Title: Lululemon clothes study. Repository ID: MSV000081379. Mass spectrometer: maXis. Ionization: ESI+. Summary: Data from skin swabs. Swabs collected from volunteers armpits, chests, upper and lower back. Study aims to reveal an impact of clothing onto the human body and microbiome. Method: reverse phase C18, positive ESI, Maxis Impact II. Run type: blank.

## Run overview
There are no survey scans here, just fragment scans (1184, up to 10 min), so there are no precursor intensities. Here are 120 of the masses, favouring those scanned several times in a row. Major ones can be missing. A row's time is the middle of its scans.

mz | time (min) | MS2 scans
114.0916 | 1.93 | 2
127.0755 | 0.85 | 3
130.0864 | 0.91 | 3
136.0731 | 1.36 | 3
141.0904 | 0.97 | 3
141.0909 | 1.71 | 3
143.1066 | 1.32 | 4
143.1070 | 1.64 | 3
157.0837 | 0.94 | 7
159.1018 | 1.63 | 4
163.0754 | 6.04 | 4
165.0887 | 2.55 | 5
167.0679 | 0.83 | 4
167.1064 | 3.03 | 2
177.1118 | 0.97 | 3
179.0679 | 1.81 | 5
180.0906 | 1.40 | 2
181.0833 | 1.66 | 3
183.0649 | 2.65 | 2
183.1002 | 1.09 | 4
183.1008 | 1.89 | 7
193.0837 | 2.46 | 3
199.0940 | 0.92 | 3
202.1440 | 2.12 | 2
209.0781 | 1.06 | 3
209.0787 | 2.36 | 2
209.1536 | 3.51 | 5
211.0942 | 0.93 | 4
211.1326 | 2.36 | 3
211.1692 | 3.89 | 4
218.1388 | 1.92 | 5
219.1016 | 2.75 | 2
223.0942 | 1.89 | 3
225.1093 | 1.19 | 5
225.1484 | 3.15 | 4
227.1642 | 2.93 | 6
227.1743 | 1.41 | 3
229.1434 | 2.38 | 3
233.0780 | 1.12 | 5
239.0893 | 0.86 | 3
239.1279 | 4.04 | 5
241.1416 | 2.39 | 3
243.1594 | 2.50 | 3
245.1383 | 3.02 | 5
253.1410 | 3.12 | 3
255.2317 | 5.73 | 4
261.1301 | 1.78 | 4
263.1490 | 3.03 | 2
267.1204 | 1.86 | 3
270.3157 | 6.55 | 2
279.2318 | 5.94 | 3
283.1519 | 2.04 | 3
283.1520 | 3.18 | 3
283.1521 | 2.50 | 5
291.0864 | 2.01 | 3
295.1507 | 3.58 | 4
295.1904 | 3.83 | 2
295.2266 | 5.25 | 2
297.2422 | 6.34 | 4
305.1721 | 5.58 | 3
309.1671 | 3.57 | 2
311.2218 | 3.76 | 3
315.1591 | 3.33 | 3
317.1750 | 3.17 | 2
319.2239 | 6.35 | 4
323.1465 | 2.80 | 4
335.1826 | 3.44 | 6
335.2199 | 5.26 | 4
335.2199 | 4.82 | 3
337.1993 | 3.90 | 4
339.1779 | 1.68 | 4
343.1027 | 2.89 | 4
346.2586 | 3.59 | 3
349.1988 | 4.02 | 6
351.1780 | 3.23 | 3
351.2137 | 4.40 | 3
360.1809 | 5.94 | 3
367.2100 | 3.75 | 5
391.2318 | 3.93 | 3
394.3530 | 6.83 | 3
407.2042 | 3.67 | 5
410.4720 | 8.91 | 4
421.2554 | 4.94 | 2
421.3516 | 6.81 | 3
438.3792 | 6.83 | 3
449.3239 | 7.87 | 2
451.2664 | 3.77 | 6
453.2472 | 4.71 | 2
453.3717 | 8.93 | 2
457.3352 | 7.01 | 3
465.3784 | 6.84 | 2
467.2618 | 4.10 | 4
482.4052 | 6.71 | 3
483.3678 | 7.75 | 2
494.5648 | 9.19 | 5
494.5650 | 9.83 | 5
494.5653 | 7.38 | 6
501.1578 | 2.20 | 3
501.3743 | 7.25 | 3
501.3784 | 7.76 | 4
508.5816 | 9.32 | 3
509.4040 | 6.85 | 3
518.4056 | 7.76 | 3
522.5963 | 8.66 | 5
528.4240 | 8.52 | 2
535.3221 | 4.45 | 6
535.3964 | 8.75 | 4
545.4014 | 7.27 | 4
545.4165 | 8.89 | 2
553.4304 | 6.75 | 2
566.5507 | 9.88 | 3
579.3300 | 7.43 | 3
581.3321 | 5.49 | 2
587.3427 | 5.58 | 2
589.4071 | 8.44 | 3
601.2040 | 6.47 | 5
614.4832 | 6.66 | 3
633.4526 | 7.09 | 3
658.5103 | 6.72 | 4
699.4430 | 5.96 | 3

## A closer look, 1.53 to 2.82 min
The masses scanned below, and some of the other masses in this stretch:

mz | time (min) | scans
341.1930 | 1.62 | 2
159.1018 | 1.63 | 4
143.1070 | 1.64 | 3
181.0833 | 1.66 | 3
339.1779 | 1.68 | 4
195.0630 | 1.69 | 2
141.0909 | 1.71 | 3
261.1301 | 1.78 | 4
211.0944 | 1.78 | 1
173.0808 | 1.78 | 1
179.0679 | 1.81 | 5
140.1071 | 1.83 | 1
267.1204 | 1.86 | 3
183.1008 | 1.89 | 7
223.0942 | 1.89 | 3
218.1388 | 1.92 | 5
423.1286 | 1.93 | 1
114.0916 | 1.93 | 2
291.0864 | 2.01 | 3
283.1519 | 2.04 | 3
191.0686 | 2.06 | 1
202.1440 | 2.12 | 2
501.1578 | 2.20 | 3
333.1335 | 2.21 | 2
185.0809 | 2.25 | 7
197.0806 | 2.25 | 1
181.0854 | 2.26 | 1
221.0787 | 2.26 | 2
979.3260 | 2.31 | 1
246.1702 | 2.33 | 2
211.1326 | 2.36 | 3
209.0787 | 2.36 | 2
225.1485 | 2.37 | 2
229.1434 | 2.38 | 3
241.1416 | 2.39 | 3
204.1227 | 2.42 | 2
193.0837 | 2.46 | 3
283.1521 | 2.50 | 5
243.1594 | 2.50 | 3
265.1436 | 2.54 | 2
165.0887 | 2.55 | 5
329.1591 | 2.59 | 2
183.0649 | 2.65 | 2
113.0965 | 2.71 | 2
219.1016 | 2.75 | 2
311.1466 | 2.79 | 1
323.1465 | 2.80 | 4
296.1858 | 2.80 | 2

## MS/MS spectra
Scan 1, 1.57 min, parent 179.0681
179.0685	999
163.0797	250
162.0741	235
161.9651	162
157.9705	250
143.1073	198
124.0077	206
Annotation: Tentative composition C8H12NaO3+. Another ion of the same compound would help confirm this.

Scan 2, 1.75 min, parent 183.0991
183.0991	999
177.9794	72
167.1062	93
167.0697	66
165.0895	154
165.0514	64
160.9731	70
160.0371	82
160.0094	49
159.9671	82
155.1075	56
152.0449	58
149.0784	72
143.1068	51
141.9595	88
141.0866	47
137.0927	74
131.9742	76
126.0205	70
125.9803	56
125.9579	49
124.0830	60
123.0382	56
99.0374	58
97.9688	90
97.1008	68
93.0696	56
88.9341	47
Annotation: Losses from the precursor: H2O to 165.0895, CH2O2 to 137.0927. Small ions: 97.1008 C7H13+.

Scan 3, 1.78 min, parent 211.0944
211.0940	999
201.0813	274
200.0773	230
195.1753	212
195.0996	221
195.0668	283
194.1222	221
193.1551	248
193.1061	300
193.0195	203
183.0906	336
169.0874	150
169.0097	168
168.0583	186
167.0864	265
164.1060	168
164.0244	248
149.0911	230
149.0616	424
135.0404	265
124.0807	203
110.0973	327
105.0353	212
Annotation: Tentative composition C11H15O4+. This scan alone may not settle the call. Much of the strong signal is not assigned to this ion.

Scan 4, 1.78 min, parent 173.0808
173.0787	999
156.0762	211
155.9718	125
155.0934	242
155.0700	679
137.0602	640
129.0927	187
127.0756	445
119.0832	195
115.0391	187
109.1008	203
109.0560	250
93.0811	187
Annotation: Ranked ion formulas (unconfirmed): C8H13O4+, score 0.92. If right, neutral C8H12O4, [M+H]+. Assuming C8H13O4+: assigned product ions: 155.0700 C8H11O3+, 137.0602 C8H9O2+, 129.0927 C7H13O2+, 127.0756 C7H11O2+, 115.0391 C5H7O3+. Losses from the precursor: H2O to 155.0700, 2 H2O to 137.0602, CH2O2 to 127.0756.

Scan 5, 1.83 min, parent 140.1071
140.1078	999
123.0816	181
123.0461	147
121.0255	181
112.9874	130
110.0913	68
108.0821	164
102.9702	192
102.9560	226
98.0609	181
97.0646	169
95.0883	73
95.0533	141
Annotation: Tentative composition C8H14NO+.

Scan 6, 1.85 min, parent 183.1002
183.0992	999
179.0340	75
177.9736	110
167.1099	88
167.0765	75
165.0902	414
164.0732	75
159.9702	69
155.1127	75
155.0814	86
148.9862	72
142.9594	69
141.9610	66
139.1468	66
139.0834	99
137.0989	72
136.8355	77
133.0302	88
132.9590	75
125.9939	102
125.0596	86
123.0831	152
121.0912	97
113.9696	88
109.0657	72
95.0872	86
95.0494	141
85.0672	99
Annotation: Losses from the precursor: H2O to 165.0902.

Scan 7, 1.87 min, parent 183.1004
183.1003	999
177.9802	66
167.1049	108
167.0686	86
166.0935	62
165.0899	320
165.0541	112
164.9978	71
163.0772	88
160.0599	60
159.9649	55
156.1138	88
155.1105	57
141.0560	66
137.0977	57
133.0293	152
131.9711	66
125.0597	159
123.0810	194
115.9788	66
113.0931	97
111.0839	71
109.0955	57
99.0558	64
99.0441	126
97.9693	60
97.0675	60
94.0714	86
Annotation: Tentative composition C10H15O3+.

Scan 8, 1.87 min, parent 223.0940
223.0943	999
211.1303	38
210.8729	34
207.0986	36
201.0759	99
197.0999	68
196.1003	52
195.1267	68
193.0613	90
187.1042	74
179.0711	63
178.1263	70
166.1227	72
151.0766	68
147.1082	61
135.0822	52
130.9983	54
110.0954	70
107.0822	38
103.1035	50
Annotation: Tentative composition C10H16NaO4+. This scan alone may not settle the call.

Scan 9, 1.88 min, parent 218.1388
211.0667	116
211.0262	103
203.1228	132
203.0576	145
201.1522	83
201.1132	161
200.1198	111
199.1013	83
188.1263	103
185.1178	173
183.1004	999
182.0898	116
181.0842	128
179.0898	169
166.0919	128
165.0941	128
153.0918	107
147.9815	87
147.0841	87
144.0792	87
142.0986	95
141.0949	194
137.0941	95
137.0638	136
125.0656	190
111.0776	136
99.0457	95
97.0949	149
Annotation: Tentative composition C10H20NO4+.

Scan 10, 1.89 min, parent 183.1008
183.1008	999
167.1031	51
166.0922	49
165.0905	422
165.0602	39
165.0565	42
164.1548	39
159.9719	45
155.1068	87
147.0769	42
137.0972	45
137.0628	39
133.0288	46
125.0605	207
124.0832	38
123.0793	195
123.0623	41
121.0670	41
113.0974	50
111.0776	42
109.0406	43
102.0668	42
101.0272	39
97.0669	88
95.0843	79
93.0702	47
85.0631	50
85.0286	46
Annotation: Ion C10H15O3+, likely [M+H]+ of C10H14O3; structure open.
Peak formulas, by exact mass:
  m/z 183.1008 C10H15O3+ precursor
  m/z 165.0905 C10H13O2+ loss of H2O
  m/z 155.1068 C9H15O2+ loss of CO
  m/z 137.0972 C9H13O+ loss of CH2O2
  m/z 125.0605 C7H9O2+ loss of C3H6O
  m/z 123.0793 C8H11O+ loss of C2H4O2
  m/z 113.0974 C7H13O+ loss of C3H2O2
  m/z 95.0843 C7H11+ loss of C3H4O3
  m/z 93.0702 C7H9+ loss of C3H6O3
  m/z 85.0631 C5H9O+ loss of C5H6O2
  m/z 85.0286 C4H5O2+ loss of C6H10O

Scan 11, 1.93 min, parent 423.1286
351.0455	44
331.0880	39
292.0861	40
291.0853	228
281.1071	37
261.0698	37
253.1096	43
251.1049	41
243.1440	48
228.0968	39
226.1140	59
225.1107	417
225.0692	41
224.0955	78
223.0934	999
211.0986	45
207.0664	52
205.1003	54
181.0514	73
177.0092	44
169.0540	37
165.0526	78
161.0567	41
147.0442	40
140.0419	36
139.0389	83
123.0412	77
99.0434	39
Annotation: Tentative composition C20H23O10+. Much of the strong signal is not assigned to this ion.

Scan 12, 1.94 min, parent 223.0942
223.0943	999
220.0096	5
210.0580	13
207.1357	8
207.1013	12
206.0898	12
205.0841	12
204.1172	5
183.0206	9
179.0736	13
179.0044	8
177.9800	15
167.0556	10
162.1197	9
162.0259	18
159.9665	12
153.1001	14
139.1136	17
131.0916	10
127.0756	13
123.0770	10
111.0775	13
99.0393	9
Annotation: Ion formula C10H16NaO4+; adduct and structure open. This scan alone may not settle the call.

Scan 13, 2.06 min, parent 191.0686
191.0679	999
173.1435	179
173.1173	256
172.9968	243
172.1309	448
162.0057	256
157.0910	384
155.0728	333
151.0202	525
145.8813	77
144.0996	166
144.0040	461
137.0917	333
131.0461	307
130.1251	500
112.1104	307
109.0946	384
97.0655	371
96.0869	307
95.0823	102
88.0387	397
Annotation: Ion formula C9H12NaO3+; adduct and structure open. Another ion of the same compound would help confirm this. Much of the strong signal is not assigned to this ion.

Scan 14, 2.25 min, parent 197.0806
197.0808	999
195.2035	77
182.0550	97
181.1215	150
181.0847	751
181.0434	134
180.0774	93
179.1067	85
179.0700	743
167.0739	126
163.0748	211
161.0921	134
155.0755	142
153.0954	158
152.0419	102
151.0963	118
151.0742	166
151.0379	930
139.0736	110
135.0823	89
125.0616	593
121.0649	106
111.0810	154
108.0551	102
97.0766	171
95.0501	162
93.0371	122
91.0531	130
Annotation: Ion formula C10H13O4+; adduct and structure open.
Peak formulas, by exact mass:
  m/z 197.0808 C10H13O4+ precursor
  m/z 179.0700 C10H11O3+ loss of H2O
  m/z 151.0742 C9H11O2+ loss of CH2O2
  m/z 151.0379 C8H7O3+ loss of C2H6O
  m/z 139.0736 C8H11O2+ loss of C2H2O2
  m/z 135.0823 C9H11O+ loss of CH2O3
  m/z 125.0616 C7H9O2+ loss of C3H4O2
  m/z 121.0649 C8H9O+ loss of C2H4O3
  m/z 111.0810 C7H11O+ loss of C3H2O3
  m/z 95.0501 C6H7O+
  m/z 91.0531 C7H7+

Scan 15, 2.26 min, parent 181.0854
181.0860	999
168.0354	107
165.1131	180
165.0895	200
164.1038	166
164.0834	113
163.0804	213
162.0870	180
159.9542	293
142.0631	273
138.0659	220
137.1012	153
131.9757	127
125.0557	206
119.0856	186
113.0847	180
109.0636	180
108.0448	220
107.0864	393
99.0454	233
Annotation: Tentative composition C10H13O3+.

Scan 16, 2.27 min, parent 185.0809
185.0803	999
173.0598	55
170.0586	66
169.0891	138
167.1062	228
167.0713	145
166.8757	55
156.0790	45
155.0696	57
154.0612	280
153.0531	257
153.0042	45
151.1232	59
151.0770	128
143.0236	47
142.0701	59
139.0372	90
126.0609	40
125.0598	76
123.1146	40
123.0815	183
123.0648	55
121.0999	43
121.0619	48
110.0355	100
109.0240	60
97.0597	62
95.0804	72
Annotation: Ion formula C9H13O4+; adduct and structure open.
Possible structures for C9H12O4 [M+H]+ (probability):
  3,4,5-Trimethoxyphenol, COc1cc(O)cc(OC)c1OC 0.13
  2-(5-methoxyoxolan-2-yl)-2H-furan-5-one, COC1CCC(C2C=CC(=O)O2)O1 0.07
  COc1cc(CO)cc(OC)c1O 0.06
  3,6-Dimethoxy-4-methylbenzene-1,2-diol, COc1cc(C)c(OC)c(O)c1O 0.03
  other 0.71
Peak formulas, by exact mass:
  m/z 185.0803 C9H13O4+ precursor
  m/z 167.0713 C9H11O3+ loss of H2O
  m/z 155.0696 C8H11O3+ loss of CH2O
  m/z 153.0531 C8H9O3+ loss of CH4O
  m/z 139.0372 C7H7O3+ loss of C2H6O
  m/z 125.0598 C7H9O2+ loss of C2H4O2
  m/z 123.0815 C8H11O+ loss of CH2O3

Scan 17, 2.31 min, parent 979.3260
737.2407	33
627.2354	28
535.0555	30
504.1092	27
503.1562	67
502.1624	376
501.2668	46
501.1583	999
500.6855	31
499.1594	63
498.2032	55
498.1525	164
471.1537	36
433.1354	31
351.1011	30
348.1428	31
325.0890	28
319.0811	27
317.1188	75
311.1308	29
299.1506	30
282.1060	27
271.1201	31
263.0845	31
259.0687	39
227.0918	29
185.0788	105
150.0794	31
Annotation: Ion formula C40H60NaO26+; adduct and structure open.

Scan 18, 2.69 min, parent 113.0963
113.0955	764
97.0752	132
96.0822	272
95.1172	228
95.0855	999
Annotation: Ion C7H13O+, likely [M+H]+ of C7H12O; structure open.
Possible structures for C7H12O [M+H]+ (probability):
  2-methylcyclohexanone, CC1CCCCC1=O 0.30
  5-Methyl-5-hexen-2-one, C=C(C)CCC(C)=O 0.04
  1-methyl-2-methylidenecyclopentan-1-ol, C=C1CCCC1(C)O 0.03
  other 0.63
Peak formulas, by exact mass:
  m/z 113.0955 C7H13O+ precursor
  m/z 95.0855 C7H11+ loss of H2O

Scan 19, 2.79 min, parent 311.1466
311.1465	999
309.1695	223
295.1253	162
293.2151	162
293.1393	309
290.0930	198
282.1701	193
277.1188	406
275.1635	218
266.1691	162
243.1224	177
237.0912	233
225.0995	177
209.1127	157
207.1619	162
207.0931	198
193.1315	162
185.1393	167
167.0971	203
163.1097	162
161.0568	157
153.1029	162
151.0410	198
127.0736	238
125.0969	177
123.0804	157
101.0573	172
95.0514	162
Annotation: Tentative composition C14H24NaO6+. Another ion of the same compound would help confirm this.

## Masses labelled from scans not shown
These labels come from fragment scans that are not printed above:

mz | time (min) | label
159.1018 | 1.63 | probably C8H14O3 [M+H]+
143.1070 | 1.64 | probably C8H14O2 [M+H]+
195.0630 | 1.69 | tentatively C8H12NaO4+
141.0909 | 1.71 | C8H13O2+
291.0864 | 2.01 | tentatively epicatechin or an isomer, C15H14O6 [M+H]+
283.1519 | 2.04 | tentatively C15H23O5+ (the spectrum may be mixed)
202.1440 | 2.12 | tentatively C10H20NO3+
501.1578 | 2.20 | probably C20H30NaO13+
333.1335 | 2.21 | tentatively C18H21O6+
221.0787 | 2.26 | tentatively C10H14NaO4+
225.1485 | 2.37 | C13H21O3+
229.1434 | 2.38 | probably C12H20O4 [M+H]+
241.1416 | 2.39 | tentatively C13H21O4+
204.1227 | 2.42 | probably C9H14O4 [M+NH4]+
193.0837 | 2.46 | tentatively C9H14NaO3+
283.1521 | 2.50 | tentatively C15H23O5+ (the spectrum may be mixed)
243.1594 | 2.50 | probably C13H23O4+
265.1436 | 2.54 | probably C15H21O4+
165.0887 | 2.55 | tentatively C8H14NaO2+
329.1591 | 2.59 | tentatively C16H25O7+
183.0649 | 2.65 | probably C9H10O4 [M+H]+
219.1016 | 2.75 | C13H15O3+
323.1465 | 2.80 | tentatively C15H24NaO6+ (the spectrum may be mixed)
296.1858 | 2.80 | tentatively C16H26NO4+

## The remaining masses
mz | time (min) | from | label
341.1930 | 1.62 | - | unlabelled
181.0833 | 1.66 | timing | probably [M+Na]+ of the molecule that gives 159.1018 (C8H14O3)
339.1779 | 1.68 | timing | probably [2M+Na]+ of the molecule that gives 159.1018 (C8H14O3)
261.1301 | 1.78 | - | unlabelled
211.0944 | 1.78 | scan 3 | tentatively C11H15O4+ (the spectrum may be mixed)
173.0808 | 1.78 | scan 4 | unlabelled
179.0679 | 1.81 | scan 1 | tentatively C8H12NaO3+
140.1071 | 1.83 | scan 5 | tentatively C8H14NO+
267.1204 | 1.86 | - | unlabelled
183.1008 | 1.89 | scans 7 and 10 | probably C10H14O3 [M+H]+
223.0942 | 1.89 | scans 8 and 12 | tentatively C10H16NaO4+
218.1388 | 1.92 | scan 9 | tentatively C10H20NO4+
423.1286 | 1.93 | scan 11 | tentatively C20H23O10+ (the spectrum may be mixed)
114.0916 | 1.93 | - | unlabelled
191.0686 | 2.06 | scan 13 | probably C9H12NaO3+ (the spectrum may be mixed)
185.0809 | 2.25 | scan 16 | C9H13O4+
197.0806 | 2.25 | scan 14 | C10H13O4+
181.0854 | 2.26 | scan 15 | tentatively C10H13O3+
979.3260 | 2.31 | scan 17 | C40H60NaO26+
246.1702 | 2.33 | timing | probably [M+NH4]+ of the molecule that gives 229.1434 (C12H20O4)
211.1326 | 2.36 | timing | probably [M+H-H2O]+ of the molecule that gives 229.1434 (C12H20O4)
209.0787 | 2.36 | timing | probably [M+Na]+ of the molecule that gives 204.1227 (C9H14O4)
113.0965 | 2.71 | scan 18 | probably C7H12O [M+H]+
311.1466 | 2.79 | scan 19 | tentatively C14H24NaO6+

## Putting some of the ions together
- At 1.63 min, 3 masses probably come from one molecule, C8H14O3: 159.1018 [M+H]+, 181.0833 [M+Na]+ and 339.1779 [2M+Na]+.
- At 2.38 min, 3 masses probably come from one molecule, C12H20O4: 229.1434 [M+H]+, 246.1702 [M+NH4]+ and 211.1326 [M+H-H2O]+.
- At 2.42 min, 2 masses probably come from one molecule, C9H14O4: 204.1227 [M+NH4]+ and 209.0787 [M+Na]+.